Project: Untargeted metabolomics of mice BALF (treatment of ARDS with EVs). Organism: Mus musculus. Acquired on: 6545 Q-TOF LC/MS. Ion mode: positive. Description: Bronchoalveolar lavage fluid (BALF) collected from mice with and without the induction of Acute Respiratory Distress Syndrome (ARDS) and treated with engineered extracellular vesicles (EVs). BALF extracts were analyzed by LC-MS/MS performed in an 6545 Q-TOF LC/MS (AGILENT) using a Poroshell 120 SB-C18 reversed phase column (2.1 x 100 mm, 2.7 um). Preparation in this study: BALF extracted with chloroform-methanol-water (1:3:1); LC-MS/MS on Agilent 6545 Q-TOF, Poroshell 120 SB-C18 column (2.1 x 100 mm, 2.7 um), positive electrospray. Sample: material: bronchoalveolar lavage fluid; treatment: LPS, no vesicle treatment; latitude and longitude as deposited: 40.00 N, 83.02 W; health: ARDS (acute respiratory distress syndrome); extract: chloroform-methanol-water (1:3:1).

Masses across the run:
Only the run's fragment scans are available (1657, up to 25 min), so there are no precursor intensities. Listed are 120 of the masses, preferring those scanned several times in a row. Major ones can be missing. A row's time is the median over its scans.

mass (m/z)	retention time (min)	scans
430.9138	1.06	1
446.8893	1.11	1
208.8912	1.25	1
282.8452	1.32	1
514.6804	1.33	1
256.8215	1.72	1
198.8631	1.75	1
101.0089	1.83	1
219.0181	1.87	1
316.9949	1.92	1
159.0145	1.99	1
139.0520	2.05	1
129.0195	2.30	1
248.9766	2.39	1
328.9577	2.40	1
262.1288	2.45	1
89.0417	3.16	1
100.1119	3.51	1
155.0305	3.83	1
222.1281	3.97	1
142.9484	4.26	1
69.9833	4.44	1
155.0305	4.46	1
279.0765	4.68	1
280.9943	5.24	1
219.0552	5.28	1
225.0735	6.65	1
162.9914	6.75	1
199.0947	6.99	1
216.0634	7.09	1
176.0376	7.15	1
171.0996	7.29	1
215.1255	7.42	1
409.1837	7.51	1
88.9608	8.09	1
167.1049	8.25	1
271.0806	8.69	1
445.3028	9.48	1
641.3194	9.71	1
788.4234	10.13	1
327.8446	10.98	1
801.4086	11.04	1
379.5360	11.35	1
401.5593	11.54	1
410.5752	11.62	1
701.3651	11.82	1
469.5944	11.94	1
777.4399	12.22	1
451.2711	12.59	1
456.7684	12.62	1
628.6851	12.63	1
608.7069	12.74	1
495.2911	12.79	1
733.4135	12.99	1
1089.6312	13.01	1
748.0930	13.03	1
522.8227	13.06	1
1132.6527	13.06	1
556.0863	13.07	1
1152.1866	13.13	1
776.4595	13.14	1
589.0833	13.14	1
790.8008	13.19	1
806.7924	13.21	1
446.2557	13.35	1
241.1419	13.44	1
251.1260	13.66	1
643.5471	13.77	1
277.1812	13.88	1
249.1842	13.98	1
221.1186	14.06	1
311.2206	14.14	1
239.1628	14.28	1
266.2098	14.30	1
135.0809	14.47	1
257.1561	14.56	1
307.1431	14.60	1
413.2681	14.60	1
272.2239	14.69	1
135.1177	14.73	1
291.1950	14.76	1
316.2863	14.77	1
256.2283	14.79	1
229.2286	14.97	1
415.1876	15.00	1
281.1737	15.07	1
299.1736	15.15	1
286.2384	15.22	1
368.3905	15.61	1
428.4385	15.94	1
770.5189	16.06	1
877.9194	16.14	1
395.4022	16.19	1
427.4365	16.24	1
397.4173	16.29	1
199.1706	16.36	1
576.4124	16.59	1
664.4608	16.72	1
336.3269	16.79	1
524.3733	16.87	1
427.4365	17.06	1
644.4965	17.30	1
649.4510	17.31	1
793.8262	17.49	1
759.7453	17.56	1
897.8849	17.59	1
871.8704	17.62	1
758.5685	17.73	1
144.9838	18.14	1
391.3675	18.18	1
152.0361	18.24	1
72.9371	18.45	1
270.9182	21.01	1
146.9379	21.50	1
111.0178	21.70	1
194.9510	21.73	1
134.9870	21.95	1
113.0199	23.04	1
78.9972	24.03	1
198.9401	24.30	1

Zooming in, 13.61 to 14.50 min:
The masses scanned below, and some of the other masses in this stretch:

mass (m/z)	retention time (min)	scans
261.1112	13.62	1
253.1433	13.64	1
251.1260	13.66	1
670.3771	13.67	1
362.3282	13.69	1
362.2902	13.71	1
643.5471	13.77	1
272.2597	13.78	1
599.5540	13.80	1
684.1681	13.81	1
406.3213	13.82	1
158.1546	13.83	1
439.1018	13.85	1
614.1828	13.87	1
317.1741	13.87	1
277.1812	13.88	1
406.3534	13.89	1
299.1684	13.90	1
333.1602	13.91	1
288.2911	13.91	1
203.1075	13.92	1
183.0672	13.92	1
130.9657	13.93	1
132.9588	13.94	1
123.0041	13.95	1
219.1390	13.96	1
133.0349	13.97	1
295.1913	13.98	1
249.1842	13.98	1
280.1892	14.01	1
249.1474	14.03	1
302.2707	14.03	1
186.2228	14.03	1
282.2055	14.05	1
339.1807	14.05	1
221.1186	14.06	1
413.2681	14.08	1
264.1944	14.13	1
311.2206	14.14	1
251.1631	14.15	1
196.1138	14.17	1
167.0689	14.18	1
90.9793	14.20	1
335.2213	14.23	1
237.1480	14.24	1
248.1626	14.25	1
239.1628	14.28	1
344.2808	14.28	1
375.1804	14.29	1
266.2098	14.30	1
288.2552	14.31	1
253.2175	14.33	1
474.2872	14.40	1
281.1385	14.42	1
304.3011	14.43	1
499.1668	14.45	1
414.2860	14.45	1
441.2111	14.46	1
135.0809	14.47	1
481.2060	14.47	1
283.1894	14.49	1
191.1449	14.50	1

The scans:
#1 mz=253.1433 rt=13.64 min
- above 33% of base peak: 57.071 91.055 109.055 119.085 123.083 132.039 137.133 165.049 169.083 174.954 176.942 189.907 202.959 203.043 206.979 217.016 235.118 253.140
No annotation.

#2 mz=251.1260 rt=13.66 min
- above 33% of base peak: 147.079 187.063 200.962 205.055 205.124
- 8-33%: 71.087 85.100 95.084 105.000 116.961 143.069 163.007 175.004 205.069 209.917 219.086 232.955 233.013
Best ion formula, uncertain: C10H15N6O2+.

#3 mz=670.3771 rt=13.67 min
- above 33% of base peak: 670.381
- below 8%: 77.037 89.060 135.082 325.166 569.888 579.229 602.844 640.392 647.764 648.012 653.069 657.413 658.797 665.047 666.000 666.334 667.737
Not annotated.

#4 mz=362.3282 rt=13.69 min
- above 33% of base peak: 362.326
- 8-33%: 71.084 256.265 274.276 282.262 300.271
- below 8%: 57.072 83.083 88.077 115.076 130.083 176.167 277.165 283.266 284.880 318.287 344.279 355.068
Best ion formula, uncertain: C20H44NO4+. This scan alone may not settle the call.

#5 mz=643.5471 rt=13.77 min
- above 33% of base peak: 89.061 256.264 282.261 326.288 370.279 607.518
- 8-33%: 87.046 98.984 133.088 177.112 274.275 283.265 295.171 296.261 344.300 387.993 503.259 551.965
Unknown.

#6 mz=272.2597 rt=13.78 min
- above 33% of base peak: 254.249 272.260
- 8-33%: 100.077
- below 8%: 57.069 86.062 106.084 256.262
Likely formula C16H33NO2 ([M+H]+, ion C16H34NO2+). Estimated probability 0.81.
Chance of each structure for C16H33NO2 [M+H]+:
  CCCCCCCCCCCCN1CCOC(O)C1 (in silico) (0.11)
  none of these (0.89)
Assigned peaks:
  272.260 C16H34NO2+ precursor
  254.249 C16H32NO+
  100.077 C5H10NO+

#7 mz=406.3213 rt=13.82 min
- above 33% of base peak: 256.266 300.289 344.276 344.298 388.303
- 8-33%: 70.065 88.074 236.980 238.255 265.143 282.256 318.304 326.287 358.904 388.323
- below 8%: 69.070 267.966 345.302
Unassigned.

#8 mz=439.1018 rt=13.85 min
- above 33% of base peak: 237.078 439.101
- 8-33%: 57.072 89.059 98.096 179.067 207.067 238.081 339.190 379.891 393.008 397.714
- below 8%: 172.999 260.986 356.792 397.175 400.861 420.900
Best ion formula, uncertain: C21H20NaO9+.

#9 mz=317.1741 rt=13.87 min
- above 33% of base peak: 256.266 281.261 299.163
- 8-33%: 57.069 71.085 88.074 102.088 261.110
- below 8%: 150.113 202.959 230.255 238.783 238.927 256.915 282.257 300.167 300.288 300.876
Best ion formula, uncertain: C17H26NaO4+. Another ion of the same compound would help confirm this.

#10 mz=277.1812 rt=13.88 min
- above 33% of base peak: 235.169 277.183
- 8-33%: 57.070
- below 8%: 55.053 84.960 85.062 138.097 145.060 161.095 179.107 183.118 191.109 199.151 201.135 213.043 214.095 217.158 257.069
Precursor loses C2H2O to 235.169. Tentative formulas, best first: C17H25O3+, score 0.80. Under C17H25O3+: assigned ions: 235.169 C15H23O2+, 179.107 C11H15O2+, 161.095 C11H13O+, 57.070 C4H9+, 55.053 C4H7+.

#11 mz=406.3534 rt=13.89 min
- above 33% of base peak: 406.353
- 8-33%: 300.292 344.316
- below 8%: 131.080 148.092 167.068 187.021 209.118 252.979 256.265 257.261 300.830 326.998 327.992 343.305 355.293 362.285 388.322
[M+H]+ of C22H47NO5; a weak lead is CCCCCCCCCCCCN(CCOCCO)CCOCCOCCO or something close to it. This scan alone may not settle the call. Estimated probability 0.60.
Assigned peaks:
  406.353 C22H48NO5+ precursor
  344.316 C20H42NO3+
  300.292 C18H38NO2+
  256.265 C16H34NO+

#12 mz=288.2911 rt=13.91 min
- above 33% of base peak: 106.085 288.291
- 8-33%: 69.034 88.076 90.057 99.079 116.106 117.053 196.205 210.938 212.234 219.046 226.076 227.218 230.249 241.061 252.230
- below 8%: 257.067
Ion formula C17H38NO2+; adduct and structure open.

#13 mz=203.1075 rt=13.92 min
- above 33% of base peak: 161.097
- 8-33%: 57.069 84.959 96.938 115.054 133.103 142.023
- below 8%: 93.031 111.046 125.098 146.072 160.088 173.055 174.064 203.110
Likely formula C13H14O2 ([M+H]+, ion C13H15O2+). Estimated probability 0.86.
Chance of each structure for C13H14O2 [M+H]+:
  octadecanoyl-[ACP], C=C(C)C1Cc2cc(C(C)=O)ccc2O1 (0.36)
  none of these (0.64)
Assigned peaks:
  161.097 C11H13O+
  115.054 C9H7+
  57.069 C4H9+

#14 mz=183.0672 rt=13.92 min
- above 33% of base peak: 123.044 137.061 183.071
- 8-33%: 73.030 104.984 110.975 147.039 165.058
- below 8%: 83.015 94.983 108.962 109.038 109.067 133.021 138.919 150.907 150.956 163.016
Precursor loses CH2O2 to 137.061. Tentative formulas, best first: C9H11O4+, score 0.63. Top candidate: [M+H]+ of C9H10O4. Under C9H11O4+: assigned product ions: 137.061 C8H9O2+, 123.044 C7H7O2+.

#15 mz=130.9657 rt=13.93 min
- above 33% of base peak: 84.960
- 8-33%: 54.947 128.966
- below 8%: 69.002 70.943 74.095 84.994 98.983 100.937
Reads as inorganic or metal-containing ion. Estimated probability 0.80.

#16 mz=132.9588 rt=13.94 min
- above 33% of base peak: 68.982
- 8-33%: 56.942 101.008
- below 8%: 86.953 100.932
Reads as inorganic or metal-containing ion. Estimated probability 0.80.

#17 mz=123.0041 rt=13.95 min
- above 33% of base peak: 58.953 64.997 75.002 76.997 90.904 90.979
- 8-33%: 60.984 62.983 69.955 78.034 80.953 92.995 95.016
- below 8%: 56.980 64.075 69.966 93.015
Reads as inorganic or metal-containing ion. This scan alone may not settle the call. Estimated probability 0.60.

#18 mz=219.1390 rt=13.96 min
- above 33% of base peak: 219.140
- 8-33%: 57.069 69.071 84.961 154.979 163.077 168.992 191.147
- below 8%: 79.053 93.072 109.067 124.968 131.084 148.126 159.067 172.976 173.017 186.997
Likely formula C14H18O2 ([M+H]+, ion C14H19O2+).

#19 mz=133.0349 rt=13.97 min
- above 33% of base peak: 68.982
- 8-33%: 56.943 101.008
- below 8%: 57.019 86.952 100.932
Probably not a sample metabolite as such: magnesium adduct ion, MgC3H9O4+. Estimated probability 0.74.

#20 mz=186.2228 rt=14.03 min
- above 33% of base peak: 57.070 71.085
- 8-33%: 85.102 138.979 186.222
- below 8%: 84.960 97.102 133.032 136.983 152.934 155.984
Ion formula C12H28N+; adduct and structure open. Estimated probability 1.00.
Assigned peaks:
  186.222 C12H28N+ precursor
  85.102 C6H13+
  71.085 C5H11+
  57.070 C4H9+

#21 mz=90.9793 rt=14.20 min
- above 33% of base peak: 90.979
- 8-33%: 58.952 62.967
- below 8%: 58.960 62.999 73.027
Reads as inorganic or metal-containing ion. This scan alone may not settle the call. Estimated probability 0.52.

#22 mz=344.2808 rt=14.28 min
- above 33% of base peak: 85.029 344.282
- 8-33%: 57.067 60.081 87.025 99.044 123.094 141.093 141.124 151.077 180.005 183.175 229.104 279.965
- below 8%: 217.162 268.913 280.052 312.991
Ion formula C19H38NO4+; adduct and structure open. Estimated probability 1.00.
Assigned peaks:
  344.282 C19H38NO4+ precursor
  183.175 C12H23O+
  99.044 C5H7O2+
  85.029 C4H5O2+
  60.081 C3H10N+

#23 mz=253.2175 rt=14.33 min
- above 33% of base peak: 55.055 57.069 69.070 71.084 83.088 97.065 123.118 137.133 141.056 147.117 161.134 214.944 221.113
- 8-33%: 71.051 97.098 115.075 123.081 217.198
Ion formula C16H29O2+; adduct and structure open. Estimated probability 0.98.
Assigned peaks:
  137.133 C10H17+
  123.118 C9H15+
  123.081 C8H11O+
  115.075 C6H11O2+
  97.065 C6H9O+
  69.070 C5H9+
  57.069 C4H9+
  55.055 C4H7+

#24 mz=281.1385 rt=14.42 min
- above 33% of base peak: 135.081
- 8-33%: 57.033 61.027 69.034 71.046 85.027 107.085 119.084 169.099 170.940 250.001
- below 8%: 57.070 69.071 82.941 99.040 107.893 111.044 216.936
Ion formula C15H21O5+; adduct and structure open. Estimated probability 1.00.
Chance of each structure for C15H22O6 [M+H-H2O]+:
  Cc1ccc(C2OC(CO)C(O)C(C(O)CO)O2)cc1C (0.27)
  Cc1ccc(C2OCC(O)C(C(O)C(O)CO)O2)cc1C (0.09)
  Cc1ccc(C2OCC(O)C(C(O)C(O)CO)O2)c(C)c1 (0.07)
  none of these (0.57)
Assigned peaks:
  135.081 C9H11O+
  111.044 C6H7O2+
  107.085 C8H11+
  85.027 C4H5O2+
  69.071 C5H9+
  69.034 C4H5O+
  61.027 C2H5O2+
  57.070 C4H9+
  57.033 C3H5O+

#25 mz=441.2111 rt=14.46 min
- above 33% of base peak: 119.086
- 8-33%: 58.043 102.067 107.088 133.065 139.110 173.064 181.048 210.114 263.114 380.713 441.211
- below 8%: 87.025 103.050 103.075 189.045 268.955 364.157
No annotation.

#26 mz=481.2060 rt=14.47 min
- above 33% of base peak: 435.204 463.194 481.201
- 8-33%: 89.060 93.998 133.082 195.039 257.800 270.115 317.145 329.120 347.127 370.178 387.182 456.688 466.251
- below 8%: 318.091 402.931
Precursor loses H2O to 463.194.

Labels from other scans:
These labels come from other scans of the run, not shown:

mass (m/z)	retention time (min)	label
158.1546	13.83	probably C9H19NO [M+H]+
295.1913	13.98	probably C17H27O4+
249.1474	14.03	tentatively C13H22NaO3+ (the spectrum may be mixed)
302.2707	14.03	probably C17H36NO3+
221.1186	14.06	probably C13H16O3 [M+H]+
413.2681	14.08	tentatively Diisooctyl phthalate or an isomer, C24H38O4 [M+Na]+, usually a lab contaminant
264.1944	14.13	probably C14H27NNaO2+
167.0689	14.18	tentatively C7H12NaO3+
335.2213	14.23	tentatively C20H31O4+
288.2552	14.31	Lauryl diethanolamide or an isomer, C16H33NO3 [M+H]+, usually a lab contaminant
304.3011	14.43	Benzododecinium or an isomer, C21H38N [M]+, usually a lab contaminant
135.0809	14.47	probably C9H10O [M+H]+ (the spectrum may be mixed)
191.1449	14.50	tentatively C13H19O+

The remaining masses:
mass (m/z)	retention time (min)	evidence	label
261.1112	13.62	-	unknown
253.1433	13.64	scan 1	unknown
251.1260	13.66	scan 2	tentatively C10H15N6O2+
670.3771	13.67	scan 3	unknown
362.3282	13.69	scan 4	tentatively C20H44NO4+
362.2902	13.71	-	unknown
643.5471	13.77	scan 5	unknown
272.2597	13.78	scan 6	probably C16H33NO2 [M+H]+
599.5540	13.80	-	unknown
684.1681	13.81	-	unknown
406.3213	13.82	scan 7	unknown
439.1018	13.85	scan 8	tentatively C21H20NaO9+
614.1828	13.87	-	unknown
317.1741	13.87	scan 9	tentatively C17H26NaO4+
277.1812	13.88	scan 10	unknown
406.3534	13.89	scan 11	tentatively CCCCCCCCCCCCN(CCOCCO)CCOCCOCCO or an isomer, C22H47NO5 [M+H]+, usually a lab contaminant
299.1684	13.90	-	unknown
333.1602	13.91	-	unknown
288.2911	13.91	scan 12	probably C17H38NO2+
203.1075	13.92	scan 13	probably C13H14O2 [M+H]+
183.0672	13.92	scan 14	unknown
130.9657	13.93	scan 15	probably an inorganic or metal-containing ion
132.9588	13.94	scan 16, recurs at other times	probably an inorganic or metal-containing ion (perhaps background, or a peak's tail)
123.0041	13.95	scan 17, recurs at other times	probably an inorganic or metal-containing ion (perhaps background, or a peak's tail)
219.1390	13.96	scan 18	probably C14H18O2 [M+H]+
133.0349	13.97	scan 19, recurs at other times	probably a magnesium adduct ion (perhaps background, or a peak's tail)
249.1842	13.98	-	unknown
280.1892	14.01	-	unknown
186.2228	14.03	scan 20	C12H28N+
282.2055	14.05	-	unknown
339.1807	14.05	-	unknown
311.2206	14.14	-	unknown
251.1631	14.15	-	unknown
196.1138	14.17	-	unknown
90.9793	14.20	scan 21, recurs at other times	probably an inorganic or metal-containing ion (perhaps background, or a peak's tail)
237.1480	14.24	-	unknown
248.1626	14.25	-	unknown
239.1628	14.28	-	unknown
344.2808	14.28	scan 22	C19H38NO4+
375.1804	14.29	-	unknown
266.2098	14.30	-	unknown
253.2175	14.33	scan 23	C16H29O2+
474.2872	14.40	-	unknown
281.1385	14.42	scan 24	C15H21O5+
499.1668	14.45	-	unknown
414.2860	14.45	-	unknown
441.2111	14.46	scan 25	unknown
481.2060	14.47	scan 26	unknown
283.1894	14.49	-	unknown